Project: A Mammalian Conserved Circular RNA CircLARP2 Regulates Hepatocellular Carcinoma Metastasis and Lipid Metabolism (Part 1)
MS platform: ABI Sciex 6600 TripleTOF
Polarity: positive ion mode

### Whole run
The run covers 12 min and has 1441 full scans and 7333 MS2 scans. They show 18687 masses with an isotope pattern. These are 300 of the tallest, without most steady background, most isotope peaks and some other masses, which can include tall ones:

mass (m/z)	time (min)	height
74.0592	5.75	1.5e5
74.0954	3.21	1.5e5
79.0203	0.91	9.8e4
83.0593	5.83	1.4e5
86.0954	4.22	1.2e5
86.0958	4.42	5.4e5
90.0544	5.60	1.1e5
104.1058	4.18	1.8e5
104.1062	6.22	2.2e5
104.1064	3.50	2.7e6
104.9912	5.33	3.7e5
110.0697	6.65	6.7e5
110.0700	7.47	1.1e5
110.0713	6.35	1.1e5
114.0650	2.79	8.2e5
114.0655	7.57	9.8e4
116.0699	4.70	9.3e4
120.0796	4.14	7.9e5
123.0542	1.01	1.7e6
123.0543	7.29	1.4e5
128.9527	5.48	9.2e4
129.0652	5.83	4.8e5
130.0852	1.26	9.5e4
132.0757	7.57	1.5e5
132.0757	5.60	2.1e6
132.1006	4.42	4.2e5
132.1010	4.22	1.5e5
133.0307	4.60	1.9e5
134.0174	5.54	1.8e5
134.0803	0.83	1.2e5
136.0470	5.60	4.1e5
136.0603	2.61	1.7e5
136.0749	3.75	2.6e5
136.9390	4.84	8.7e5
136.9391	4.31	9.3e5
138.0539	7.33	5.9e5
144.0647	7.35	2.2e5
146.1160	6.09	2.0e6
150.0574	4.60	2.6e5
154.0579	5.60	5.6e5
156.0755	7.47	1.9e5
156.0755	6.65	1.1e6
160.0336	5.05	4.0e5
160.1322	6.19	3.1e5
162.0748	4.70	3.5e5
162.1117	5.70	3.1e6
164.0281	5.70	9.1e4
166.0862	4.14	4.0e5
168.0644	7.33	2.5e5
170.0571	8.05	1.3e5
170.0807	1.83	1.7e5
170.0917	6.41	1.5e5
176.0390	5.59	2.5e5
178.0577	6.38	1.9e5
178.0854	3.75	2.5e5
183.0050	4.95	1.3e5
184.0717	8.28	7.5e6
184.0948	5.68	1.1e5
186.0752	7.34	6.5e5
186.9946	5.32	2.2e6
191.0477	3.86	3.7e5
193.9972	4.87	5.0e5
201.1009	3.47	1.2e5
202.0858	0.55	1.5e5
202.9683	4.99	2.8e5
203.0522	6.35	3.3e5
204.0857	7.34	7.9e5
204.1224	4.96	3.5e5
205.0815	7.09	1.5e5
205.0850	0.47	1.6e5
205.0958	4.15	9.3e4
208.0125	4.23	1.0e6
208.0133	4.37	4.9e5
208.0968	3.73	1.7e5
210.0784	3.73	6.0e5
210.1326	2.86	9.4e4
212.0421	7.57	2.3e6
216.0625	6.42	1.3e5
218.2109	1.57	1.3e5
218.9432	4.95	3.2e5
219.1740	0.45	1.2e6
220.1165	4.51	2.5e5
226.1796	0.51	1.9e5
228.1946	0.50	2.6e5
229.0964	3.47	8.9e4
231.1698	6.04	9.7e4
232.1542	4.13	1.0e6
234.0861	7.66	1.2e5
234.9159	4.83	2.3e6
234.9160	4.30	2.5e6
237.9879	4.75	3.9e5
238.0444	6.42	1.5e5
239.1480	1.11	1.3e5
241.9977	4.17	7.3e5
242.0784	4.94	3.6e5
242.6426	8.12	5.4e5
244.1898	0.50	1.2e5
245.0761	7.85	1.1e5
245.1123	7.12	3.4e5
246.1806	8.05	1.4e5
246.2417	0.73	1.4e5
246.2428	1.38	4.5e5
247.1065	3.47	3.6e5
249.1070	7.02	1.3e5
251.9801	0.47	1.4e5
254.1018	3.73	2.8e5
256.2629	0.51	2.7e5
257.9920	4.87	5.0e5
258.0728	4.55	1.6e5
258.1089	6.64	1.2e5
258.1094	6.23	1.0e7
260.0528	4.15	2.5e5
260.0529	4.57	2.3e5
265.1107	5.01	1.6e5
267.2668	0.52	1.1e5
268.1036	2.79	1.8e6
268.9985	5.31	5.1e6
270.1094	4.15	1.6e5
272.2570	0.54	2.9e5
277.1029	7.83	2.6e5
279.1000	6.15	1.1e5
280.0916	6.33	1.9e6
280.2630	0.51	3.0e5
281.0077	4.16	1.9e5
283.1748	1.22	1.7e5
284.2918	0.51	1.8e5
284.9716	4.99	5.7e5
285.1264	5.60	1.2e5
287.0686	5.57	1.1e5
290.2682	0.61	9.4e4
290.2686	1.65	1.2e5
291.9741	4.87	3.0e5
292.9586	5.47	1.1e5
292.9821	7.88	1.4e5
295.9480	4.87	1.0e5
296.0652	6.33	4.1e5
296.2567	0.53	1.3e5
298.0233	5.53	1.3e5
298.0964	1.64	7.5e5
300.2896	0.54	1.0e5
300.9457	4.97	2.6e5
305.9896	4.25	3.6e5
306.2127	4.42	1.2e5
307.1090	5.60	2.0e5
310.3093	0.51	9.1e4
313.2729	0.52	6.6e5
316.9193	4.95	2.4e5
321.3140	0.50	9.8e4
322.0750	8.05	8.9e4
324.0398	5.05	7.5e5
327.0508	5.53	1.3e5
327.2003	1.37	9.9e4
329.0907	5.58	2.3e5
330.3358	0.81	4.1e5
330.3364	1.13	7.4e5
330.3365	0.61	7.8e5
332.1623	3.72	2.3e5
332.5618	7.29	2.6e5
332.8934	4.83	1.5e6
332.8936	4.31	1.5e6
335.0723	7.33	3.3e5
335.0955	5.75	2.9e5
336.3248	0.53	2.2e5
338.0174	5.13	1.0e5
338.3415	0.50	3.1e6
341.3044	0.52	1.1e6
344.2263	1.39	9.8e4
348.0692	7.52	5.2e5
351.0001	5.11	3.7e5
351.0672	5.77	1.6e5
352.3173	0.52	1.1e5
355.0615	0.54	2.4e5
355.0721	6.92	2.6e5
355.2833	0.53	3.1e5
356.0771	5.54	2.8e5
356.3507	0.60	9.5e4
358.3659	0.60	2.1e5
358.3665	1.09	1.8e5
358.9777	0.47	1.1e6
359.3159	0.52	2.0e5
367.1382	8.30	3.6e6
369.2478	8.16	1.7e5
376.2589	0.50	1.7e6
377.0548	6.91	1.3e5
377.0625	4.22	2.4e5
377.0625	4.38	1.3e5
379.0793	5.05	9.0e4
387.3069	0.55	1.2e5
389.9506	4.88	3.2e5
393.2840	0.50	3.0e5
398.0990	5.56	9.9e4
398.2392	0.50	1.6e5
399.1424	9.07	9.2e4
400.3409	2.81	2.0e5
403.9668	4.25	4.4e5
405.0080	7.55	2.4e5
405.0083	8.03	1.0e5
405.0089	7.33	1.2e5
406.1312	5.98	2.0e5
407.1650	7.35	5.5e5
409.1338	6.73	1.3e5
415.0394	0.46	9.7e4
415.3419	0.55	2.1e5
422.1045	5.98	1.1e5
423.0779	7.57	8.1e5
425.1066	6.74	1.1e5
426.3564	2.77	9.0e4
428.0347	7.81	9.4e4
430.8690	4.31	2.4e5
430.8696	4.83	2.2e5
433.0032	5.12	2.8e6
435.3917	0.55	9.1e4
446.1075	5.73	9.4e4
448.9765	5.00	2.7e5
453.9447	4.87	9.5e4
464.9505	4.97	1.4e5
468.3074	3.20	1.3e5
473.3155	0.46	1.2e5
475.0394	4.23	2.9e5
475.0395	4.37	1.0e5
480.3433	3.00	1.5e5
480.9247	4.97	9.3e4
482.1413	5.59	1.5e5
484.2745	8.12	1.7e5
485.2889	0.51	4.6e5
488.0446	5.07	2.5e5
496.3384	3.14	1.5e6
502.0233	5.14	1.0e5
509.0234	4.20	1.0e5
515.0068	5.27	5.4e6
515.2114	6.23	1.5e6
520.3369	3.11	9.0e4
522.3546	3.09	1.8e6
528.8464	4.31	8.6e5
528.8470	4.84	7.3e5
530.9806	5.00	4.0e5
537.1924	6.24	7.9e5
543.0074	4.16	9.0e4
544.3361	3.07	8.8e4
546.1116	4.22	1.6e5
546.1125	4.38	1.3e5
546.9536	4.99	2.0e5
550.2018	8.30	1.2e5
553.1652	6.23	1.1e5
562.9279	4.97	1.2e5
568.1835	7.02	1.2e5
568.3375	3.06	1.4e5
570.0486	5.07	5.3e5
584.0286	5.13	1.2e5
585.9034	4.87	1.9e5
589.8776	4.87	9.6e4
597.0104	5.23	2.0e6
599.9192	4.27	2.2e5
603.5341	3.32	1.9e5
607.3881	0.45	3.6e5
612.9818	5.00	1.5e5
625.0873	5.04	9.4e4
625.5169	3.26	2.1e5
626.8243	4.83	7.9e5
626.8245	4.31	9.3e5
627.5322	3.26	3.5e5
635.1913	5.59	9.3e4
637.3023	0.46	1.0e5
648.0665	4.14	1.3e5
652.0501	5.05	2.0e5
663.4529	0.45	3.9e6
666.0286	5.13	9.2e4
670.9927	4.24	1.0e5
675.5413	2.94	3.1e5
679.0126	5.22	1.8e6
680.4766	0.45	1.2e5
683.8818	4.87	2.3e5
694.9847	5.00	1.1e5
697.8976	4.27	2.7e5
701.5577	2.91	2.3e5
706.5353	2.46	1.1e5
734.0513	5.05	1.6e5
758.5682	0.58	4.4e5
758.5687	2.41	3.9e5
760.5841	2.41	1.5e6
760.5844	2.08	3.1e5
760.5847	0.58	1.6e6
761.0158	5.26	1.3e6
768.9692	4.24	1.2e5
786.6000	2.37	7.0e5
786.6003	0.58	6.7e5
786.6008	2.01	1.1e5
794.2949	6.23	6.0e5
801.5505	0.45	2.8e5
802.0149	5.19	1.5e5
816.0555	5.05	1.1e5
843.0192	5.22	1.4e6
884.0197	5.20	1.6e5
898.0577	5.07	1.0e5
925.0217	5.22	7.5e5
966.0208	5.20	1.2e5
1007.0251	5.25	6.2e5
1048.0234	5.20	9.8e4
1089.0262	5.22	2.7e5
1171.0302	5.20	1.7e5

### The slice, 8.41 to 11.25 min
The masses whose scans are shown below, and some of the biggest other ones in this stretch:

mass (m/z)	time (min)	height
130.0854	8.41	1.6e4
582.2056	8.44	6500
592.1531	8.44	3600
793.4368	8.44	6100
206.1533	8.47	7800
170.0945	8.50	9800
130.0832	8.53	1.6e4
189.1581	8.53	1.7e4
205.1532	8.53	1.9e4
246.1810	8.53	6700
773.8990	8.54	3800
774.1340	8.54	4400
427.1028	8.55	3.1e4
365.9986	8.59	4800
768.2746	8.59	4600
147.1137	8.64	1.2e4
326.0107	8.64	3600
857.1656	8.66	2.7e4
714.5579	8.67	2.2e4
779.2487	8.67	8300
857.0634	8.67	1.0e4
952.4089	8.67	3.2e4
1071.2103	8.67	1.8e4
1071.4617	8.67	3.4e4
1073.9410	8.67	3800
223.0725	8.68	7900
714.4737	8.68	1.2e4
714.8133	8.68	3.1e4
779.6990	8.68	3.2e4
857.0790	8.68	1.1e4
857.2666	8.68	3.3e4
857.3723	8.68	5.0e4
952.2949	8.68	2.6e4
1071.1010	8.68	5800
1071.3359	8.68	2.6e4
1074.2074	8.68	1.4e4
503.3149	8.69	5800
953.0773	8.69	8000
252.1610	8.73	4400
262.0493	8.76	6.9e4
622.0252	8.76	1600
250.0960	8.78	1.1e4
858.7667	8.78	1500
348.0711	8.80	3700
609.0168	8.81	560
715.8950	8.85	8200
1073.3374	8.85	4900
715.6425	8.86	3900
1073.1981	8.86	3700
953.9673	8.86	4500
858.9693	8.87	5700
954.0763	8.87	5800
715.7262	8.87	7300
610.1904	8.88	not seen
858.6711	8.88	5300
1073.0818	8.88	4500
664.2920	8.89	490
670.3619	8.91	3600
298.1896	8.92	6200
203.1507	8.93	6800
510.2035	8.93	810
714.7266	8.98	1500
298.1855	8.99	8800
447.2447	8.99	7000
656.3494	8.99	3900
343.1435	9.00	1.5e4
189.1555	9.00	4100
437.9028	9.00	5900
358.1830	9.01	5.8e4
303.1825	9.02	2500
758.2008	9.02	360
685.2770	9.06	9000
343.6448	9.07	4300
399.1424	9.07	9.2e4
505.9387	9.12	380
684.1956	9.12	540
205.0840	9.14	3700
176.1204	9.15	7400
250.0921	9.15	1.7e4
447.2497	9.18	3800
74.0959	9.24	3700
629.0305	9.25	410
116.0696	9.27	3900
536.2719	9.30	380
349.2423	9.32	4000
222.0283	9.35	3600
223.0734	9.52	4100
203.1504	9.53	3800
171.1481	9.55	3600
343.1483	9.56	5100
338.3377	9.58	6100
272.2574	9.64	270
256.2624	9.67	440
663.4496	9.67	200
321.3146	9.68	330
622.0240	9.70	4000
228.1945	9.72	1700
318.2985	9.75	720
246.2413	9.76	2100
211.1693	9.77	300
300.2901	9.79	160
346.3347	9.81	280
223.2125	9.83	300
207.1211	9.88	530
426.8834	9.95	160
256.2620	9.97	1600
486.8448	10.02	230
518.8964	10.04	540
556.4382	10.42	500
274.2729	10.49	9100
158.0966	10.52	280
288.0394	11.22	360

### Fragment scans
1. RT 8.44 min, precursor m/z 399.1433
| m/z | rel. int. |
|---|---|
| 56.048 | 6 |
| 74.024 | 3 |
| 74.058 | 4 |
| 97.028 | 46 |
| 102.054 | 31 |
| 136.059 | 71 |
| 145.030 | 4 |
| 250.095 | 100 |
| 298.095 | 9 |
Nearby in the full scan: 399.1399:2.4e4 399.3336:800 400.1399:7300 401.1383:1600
Level 2: S-adenosyl-L-methionine | C15H22N6O5S | [M+H]+ | C[S+](CCC(N)C(=O)[O-])CC1OC(n2cnc3c(N)ncnc32)C(O)C1O. Belongs to Nucleosides, nucleotides, and analogues > 5-deoxyribonucleosides.
Assigned peaks:
74.024 C2H4NO2+
97.028 C5H5O2+
102.054 C4H8NO2+

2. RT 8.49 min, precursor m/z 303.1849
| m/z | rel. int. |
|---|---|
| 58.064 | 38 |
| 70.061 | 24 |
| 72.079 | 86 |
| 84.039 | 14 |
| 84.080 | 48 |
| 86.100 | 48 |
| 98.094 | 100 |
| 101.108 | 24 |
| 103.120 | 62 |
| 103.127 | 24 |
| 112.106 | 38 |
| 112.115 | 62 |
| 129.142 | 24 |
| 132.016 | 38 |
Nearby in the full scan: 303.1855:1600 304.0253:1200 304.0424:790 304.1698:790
Low-mass fragments fit 101.108 C5H13N2+, 84.080 C5H10N+, 72.079 C4H10N+, 58.064 C3H8N+. No formula scored well. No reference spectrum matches.

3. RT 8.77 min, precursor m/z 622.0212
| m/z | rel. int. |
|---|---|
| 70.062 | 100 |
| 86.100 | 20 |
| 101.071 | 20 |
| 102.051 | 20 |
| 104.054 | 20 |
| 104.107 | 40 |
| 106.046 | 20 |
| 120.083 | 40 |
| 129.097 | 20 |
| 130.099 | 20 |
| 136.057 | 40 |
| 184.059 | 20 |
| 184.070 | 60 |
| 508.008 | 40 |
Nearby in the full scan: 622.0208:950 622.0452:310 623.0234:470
Low-mass fragments fit 104.107 C5H14NO+, 101.071 C4H9N2O+. No formula scored well. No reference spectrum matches.

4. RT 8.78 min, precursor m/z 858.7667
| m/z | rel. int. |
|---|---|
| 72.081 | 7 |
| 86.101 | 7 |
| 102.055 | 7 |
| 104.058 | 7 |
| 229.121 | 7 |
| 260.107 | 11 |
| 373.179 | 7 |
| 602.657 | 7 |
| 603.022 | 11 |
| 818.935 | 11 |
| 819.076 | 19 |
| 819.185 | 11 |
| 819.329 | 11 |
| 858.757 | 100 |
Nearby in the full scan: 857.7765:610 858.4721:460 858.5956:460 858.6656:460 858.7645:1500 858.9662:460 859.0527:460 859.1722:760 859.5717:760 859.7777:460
Low-mass fragments fit 102.055 C4H8NO2+, 72.081 C4H10N+. No formula scored well. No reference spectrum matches. The spectrum may be mixed.

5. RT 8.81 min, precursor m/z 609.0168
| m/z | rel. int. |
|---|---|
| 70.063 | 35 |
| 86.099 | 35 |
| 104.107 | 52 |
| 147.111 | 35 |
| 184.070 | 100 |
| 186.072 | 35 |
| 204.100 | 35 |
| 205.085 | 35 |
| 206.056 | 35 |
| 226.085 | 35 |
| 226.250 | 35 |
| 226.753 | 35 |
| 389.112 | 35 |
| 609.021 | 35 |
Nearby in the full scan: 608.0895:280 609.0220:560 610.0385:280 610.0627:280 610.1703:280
Low-mass fragments fit 104.107 C5H14NO+. No formula scored well. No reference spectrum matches.

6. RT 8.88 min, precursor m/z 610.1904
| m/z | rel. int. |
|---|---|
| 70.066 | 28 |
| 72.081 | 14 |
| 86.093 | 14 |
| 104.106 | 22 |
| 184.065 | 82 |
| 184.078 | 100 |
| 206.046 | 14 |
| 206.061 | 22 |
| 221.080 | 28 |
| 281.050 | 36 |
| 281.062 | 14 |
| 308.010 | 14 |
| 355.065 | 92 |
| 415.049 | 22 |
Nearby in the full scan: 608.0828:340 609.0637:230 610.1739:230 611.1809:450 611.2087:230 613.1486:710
Low-mass fragments fit 104.106 C5H14NO+, 72.081 C4H10N+, 70.066 C4H8N+. No formula scored well. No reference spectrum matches.

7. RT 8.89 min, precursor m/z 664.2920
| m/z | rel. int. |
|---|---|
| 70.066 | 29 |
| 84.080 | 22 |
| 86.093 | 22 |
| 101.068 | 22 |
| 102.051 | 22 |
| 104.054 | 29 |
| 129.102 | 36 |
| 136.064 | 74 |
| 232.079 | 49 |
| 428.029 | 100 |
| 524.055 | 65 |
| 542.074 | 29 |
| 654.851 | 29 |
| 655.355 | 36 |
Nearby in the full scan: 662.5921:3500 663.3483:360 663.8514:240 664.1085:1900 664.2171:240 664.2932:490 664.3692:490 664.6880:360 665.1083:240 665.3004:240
Low-mass fragments fit 84.080 C5H10N+, 70.066 C4H8N+. No formula scored well. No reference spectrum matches. The spectrum may be mixed.

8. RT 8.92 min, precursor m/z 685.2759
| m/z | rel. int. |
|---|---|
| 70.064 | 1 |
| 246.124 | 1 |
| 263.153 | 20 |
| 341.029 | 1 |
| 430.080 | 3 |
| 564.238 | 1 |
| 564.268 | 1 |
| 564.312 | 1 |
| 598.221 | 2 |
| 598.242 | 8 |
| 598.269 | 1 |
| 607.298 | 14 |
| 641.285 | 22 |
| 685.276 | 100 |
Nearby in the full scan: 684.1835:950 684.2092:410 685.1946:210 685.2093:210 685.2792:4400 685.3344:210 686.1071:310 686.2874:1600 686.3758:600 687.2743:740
Precursor loses CO2 to 641.285. Low-mass fragments fit 70.064 C4H8N+. Ranked ion formulas (unconfirmed): C26H45N4O17+ 0.31. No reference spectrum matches.

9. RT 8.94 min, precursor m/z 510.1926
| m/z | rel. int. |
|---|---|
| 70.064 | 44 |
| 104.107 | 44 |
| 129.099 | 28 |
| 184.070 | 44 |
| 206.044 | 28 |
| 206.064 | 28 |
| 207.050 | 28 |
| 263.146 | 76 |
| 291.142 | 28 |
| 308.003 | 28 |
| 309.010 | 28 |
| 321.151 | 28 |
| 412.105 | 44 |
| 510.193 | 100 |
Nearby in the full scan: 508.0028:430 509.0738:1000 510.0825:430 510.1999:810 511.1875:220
Low-mass fragments fit 104.107 C5H14NO+, 70.064 C4H8N+. No formula scored well. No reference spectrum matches.

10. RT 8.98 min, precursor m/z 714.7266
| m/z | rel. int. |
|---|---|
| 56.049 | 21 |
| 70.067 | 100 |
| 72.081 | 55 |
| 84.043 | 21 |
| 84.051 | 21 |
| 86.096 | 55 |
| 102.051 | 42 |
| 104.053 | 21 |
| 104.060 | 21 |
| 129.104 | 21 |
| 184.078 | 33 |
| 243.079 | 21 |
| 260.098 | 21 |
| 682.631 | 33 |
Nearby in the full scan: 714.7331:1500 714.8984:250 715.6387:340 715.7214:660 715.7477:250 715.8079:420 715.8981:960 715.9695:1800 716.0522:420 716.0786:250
Low-mass fragments fit 86.096 C5H12N+, 72.081 C4H10N+, 56.049 C3H6N+. No formula scored well. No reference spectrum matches.

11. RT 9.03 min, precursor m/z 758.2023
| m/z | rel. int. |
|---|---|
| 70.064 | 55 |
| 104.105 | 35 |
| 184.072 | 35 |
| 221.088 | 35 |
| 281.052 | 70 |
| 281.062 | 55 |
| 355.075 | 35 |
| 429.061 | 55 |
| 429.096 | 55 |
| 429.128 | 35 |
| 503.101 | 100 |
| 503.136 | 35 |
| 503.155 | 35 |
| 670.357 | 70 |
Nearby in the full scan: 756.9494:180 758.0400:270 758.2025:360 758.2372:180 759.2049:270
Low-mass fragments fit 104.105 C5H14NO+, 70.064 C4H8N+. No formula scored well. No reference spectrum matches. The spectrum may be mixed.

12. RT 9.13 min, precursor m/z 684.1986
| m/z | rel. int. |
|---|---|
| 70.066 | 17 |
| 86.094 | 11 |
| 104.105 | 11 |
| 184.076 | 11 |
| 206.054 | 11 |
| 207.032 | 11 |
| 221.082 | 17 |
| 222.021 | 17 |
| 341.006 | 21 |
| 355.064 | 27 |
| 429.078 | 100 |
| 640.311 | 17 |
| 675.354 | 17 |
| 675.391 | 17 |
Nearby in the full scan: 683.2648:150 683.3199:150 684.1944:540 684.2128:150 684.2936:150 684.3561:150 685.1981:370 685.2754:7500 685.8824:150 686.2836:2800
Low-mass fragments fit 104.105 C5H14NO+, 70.066 C4H8N+. No formula scored well. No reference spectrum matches.

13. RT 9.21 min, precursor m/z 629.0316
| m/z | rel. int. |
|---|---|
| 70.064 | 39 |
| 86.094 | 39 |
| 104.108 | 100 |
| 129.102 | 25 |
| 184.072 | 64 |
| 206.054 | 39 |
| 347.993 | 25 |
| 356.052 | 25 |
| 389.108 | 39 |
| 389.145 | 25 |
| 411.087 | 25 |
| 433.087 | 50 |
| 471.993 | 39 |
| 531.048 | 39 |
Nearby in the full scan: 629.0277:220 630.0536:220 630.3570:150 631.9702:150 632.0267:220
Low-mass fragments fit 104.108 C5H14NO+, 70.064 C4H8N+. No formula scored well. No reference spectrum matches.

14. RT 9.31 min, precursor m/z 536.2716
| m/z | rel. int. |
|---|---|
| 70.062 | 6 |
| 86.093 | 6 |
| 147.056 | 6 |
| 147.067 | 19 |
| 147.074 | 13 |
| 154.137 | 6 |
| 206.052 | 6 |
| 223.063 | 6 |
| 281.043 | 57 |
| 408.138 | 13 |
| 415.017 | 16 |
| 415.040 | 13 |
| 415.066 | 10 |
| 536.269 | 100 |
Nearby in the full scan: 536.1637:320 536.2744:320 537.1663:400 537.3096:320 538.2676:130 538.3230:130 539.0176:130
No formula scored well. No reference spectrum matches.

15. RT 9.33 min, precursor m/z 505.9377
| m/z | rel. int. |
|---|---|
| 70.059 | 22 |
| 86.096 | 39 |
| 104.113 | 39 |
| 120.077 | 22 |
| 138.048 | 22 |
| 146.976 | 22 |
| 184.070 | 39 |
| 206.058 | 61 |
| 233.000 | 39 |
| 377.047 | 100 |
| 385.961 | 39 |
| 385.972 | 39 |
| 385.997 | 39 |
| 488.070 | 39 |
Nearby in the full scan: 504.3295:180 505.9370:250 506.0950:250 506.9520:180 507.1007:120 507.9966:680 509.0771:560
Low-mass fragments fit 86.096 C5H12N+. No formula scored well. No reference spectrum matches.

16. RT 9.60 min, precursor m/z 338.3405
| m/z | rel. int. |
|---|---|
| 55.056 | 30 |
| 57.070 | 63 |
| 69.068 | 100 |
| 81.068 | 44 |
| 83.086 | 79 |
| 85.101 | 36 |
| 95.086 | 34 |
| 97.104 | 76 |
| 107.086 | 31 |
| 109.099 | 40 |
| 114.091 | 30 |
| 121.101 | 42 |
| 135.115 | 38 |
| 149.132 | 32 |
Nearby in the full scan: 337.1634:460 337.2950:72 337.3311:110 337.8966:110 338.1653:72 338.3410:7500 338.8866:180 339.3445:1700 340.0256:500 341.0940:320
Composition C22H44NO+; not identified further. (p = 0.98). Class: Fatty Acyls. This scan alone may not settle the call.
Assigned peaks:
57.070 C4H9+
83.086 C6H11+
85.101 C6H13+
95.086 C7H11+
107.086 C8H11+
114.091 C6H12NO+
121.101 C9H13+
149.132 C11H17+

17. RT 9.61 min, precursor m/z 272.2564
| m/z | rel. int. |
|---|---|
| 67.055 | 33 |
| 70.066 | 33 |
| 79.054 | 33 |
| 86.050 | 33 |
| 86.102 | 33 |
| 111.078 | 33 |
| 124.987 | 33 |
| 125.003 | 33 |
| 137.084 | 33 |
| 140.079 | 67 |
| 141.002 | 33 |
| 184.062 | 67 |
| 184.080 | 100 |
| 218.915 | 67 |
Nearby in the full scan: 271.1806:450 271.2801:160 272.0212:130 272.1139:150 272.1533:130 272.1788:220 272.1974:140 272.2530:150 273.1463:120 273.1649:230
Ion formula probably C16H34NO2+. This scan alone may not settle the call. Some main peaks are unassigned, so the spectrum may be mixed.

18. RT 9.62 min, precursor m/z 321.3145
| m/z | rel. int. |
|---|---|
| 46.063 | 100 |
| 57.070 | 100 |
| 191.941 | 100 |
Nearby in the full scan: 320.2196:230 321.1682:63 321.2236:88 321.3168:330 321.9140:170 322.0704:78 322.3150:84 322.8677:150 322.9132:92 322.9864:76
Ion formula probably C22H41O+. Another ion of the same compound would help confirm this. The spectrum may be mixed.

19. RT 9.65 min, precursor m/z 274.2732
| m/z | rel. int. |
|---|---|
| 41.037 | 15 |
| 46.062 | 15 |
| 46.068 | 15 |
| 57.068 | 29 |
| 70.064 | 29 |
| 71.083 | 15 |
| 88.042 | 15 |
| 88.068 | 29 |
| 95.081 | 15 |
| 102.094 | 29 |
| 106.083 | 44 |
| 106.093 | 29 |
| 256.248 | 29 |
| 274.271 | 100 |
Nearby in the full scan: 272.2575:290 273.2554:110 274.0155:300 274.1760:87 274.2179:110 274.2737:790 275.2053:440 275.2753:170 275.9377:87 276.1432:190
Ion formula probably C16H36NO2+. Some main peaks are unassigned, so the spectrum may be mixed.

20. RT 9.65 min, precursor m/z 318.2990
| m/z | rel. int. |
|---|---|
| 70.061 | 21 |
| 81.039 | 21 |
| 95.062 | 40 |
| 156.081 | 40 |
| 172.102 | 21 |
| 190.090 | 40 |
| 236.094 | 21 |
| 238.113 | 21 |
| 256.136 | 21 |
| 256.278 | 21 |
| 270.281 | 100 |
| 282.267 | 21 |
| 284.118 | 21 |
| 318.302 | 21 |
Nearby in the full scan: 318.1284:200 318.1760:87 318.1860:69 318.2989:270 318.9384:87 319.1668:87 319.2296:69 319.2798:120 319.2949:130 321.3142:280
Ion formula probably C18H40NO3+. This scan alone may not settle the call. Some main peaks are unassigned, so the spectrum may be mixed. The spectrum may be mixed.

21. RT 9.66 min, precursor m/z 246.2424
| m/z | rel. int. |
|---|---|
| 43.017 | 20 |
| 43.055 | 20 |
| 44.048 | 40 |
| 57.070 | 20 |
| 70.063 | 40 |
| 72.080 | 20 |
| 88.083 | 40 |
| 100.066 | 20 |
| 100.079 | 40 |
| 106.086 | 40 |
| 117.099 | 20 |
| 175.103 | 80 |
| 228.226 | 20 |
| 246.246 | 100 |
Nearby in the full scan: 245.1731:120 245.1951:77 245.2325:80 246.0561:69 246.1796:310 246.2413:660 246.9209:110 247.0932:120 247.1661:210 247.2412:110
Low-mass fragments fit 106.086 C4H12NO2+, 72.080 C4H10N+, 57.070 C4H9+, 44.048 C2H6N+, 43.055 C3H7+, 43.017 C2H3O+. No formula scored well. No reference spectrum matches. The spectrum may be mixed.

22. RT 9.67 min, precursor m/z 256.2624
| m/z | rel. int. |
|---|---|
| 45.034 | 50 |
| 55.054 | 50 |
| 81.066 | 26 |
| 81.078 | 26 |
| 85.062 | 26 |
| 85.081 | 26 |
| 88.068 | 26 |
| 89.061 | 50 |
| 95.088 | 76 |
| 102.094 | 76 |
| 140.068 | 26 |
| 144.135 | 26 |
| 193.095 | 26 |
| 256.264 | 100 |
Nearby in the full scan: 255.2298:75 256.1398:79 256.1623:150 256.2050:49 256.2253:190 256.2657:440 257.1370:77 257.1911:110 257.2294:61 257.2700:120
Ion formula probably C16H34NO+. This scan alone may not settle the call. Some main peaks are unassigned, so the spectrum may be mixed.

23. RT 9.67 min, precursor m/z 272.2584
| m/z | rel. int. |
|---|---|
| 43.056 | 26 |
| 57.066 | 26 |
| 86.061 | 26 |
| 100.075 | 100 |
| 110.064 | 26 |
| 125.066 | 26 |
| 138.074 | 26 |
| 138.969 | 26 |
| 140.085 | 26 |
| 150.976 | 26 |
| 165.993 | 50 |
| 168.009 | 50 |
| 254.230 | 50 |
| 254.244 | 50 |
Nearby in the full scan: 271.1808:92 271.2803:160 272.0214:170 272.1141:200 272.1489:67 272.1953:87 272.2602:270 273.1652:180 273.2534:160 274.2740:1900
Composition C16H34NO2+; not identified further. Some main peaks are unassigned, so the spectrum may be mixed. The spectrum may be mixed.

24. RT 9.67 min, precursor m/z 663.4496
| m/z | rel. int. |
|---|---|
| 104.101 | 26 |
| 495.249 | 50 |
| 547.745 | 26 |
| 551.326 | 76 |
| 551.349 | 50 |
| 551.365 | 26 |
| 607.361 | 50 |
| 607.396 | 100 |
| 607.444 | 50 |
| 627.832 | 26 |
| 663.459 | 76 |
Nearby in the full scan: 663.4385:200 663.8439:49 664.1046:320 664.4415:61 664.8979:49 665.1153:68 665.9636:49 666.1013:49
Tentatively Tris(2,4-di-tert-butylphenyl)phosphate, CC(C)(C)c1ccc(OP(=O)(Oc2ccc(C(C)(C)C)cc2C(C)(C)C)Oc2ccc(C(C)(C)C)cc2C(C)(C)C)c(C(C)(C)C)c1 (C42H63O4P, [M+H]+).

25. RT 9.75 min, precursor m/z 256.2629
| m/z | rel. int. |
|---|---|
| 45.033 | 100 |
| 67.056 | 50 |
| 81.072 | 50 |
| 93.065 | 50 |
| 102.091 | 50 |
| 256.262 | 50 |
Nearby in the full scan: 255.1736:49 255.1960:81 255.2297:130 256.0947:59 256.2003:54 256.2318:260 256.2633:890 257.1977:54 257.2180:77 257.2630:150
Composition C16H34NO+; not identified further. (p = 0.92).
Ranked candidates for C16H33NO [M+H]+:
Palmitamide, CCCCCCCCCCCCCCCC(N)=O 27%
3-amino-2,4-dibutyl-2,4-diethylcyclobutan-1-ol, CCCCC1(CC)C(N)C(CC)(CCCC)C1O 4%
2-hexan-2-yl-4,4,6-trimethyl-2-propyl-1,3-oxazinane, CCCCC(C)C1(CCC)NC(C)(C)CC(C)O1 4%
none of these 65%
Assigned peaks:
45.033 C2H5O+
102.091 C5H12NO+
256.262 precursor

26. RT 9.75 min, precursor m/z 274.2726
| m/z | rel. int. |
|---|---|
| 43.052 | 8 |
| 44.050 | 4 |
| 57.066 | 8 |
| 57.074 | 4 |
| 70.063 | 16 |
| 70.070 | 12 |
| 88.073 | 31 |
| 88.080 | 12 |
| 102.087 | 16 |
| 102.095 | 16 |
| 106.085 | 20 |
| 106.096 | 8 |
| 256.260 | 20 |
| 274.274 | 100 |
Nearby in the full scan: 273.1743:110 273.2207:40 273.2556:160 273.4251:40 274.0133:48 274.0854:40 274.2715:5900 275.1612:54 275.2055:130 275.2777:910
Composition C16H36NO2+; not identified further.

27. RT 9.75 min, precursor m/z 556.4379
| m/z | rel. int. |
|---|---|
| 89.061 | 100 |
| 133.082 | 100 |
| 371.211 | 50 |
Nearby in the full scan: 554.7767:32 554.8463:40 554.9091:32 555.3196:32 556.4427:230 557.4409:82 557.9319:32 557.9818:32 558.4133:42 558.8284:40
Composition C28H62NO9+; not identified further. This scan alone may not settle the call. Some main peaks are unassigned, so the spectrum may be mixed. The spectrum may be mixed.

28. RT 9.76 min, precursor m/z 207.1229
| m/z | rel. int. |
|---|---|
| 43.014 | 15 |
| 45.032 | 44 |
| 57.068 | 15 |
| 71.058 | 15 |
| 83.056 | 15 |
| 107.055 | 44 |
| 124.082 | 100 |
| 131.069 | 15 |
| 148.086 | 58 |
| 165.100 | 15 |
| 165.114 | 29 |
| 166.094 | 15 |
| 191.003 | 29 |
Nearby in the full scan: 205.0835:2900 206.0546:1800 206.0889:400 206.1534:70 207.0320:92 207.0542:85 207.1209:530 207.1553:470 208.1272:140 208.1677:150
Low-mass fragments fit 57.068 C4H9+, 45.032 C2H5O+. No formula scored well. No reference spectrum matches. The spectrum may be mixed.

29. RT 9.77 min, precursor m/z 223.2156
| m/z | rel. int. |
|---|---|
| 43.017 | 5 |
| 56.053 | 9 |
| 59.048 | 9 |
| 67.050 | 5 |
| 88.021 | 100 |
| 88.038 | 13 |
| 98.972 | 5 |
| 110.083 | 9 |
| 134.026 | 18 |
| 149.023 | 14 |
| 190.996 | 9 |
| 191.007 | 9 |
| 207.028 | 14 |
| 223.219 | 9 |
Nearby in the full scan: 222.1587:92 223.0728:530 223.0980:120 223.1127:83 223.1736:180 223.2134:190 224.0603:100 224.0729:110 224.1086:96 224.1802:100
No formula scored well. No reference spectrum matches. The spectrum may be mixed.

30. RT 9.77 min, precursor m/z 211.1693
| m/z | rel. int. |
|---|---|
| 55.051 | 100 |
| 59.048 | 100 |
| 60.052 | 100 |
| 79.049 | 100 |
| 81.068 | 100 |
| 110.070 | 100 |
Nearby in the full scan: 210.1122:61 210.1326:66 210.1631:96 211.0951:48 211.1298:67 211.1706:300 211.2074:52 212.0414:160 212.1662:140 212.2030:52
Composition C13H23O2+; not identified further. Another ion of the same compound would help confirm this. Some main peaks are unassigned, so the spectrum may be mixed. The spectrum may be mixed.

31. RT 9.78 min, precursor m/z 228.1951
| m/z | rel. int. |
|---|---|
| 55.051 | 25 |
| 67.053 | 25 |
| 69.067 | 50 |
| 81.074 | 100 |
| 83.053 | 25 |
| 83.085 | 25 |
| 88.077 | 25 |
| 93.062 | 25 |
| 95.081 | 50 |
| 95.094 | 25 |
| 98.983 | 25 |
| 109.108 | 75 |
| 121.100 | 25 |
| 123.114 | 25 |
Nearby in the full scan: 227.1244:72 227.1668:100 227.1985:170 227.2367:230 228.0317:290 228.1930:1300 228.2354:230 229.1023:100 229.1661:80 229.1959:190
Ion formula probably C13H26NO2+. Some main peaks are unassigned, so the spectrum may be mixed.

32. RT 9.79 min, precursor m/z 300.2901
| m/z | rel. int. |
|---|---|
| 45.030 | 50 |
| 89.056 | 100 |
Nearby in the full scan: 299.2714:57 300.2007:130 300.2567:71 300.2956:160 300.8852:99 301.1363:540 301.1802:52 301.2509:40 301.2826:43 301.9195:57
Ion formula probably C18H38NO2+. Some main peaks are unassigned, so the spectrum may be mixed.

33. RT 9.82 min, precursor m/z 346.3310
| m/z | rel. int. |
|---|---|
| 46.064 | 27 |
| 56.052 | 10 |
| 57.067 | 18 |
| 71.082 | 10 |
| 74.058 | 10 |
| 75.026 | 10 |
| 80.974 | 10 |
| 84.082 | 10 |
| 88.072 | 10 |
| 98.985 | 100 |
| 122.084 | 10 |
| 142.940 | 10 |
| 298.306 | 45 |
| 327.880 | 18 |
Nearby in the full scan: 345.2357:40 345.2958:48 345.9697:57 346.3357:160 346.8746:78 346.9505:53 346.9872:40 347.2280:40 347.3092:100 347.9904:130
Low-mass fragments fit 84.082 C5H10N+, 46.064 C2H8N+. No formula scored well. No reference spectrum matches.

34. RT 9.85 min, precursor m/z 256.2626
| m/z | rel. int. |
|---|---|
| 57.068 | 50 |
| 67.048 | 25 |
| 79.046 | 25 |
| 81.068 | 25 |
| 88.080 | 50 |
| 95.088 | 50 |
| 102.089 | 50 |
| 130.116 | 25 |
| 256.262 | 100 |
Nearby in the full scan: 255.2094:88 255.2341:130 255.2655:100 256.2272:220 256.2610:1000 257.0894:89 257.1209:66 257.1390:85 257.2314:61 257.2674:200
Composition C16H34NO+; not identified further. Some main peaks are unassigned, so the spectrum may be mixed.

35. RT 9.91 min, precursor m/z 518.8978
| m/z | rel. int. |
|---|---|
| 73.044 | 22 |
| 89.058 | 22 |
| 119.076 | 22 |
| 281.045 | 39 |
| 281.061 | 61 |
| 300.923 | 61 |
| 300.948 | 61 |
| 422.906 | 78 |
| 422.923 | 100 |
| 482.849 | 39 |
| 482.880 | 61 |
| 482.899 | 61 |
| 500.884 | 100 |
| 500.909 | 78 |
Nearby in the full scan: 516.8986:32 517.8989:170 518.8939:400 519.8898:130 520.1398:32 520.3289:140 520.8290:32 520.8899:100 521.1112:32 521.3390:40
Likely inorganic or metal-containing ion. (p = 0.65)

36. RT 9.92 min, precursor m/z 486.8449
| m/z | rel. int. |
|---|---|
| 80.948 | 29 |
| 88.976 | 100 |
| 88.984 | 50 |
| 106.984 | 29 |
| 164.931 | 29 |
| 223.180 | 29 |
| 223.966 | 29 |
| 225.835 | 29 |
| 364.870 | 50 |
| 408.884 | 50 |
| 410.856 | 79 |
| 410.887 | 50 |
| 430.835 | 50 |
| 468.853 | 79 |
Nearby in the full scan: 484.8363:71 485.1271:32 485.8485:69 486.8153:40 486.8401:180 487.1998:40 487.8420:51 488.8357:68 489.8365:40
Likely inorganic or metal-containing ion. (p = 0.65) The spectrum may be mixed.

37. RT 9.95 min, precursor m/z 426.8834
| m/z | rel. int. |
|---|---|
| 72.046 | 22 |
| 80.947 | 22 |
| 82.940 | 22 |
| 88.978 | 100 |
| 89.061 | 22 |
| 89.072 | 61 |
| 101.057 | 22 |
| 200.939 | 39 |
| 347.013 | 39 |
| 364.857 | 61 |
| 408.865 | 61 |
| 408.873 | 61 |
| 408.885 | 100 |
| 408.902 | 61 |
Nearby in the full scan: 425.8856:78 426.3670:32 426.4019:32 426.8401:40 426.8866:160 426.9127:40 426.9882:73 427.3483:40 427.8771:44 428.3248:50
Likely inorganic or metal-containing ion. (p = 0.65) The spectrum may be mixed.

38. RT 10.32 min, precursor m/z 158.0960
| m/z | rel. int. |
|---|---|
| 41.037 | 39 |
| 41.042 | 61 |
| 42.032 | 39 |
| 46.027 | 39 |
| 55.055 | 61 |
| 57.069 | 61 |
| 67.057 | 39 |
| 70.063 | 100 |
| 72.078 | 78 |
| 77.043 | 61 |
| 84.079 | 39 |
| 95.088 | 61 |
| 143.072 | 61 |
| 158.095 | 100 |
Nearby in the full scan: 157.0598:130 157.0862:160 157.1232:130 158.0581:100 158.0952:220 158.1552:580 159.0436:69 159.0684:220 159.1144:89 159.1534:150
Low-mass fragments fit 55.055 C4H7+. No formula scored well. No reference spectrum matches. The spectrum may be mixed.

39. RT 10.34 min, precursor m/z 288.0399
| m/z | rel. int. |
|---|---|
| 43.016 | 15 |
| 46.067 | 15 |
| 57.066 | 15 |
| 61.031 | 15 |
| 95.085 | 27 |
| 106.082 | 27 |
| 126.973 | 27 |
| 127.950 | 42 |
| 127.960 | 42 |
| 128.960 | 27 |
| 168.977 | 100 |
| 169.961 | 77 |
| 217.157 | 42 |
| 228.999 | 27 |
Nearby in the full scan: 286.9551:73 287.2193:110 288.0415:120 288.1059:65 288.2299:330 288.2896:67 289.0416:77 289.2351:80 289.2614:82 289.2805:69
Low-mass fragments fit 43.016 C2H3O+. No formula scored well. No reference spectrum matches. The spectrum may be mixed.

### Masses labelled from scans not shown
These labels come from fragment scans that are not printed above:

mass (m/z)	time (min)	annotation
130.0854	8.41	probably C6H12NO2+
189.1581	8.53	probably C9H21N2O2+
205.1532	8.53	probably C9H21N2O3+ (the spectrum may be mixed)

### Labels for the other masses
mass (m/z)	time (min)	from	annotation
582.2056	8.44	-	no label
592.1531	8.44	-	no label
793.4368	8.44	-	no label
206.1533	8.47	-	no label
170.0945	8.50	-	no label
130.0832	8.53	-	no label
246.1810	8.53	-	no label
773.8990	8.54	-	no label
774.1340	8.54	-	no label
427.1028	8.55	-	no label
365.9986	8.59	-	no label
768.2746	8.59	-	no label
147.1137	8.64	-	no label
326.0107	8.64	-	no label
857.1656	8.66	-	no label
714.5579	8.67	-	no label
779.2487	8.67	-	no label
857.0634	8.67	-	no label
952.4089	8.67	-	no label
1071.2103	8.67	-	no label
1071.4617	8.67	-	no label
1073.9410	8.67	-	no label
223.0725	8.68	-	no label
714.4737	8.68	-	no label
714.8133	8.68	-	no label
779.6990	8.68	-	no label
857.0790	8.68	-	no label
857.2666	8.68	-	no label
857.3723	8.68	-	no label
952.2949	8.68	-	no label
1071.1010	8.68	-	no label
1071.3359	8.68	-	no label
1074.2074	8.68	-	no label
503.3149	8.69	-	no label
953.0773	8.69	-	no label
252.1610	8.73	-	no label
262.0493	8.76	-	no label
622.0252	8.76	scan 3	no label
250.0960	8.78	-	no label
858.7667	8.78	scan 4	no label
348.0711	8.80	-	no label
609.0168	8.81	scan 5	no label
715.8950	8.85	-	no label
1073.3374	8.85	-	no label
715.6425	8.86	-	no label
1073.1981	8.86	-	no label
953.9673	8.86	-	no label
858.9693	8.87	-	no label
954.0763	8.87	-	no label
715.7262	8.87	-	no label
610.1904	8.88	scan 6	no label
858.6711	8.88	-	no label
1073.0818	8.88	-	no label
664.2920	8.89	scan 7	no label
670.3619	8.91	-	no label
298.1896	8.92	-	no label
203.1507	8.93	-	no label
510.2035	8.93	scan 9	no label
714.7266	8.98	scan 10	no label
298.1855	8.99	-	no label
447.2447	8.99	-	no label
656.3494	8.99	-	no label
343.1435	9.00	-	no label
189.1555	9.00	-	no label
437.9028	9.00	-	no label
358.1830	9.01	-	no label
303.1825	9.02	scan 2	no label
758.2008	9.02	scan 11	no label
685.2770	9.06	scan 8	no label
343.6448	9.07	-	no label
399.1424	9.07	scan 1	putatively S-adenosyl-L-methionine, C15H22N6O5S [M+H]+
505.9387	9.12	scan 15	no label
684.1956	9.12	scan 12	no label
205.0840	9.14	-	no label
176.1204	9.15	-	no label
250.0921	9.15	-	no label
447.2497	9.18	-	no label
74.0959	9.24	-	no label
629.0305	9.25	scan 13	no label
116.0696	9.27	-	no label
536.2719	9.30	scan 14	no label
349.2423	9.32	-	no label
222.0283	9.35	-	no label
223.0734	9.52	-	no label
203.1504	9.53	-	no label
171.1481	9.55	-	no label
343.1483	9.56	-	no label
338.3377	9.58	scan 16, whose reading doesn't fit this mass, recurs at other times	no label (perhaps background, or a peak's tail)
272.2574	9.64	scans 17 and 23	tentatively C16H34NO2+ (the spectrum may be mixed)
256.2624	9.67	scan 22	tentatively C16H34NO+ (the spectrum may be mixed)
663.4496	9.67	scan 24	tentatively Tris(2,4-di-tert-butylphenyl)phosphate, C42H63O4P [M+H]+, usually a lab contaminant
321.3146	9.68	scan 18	tentatively C22H41O+ (the spectrum may be mixed)
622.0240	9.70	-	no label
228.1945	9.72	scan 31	tentatively C13H26NO2+ (the spectrum may be mixed)
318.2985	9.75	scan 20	tentatively C18H40NO3+ (the spectrum may be mixed)
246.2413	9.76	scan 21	no label
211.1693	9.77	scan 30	probably C13H23O2+ (the spectrum may be mixed)
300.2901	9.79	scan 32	tentatively C18H38NO2+ (the spectrum may be mixed)
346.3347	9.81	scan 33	no label
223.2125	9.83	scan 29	no label
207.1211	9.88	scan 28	no label
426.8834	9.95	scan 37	probably an inorganic or metal-containing ion
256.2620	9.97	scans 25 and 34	C16H34NO+
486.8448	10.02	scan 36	probably an inorganic or metal-containing ion
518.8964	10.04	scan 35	probably an inorganic or metal-containing ion
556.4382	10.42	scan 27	probably C28H62NO9+ (the spectrum may be mixed)
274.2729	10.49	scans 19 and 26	tentatively C16H36NO2+ (the spectrum may be mixed)
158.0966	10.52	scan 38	no label
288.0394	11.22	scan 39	no label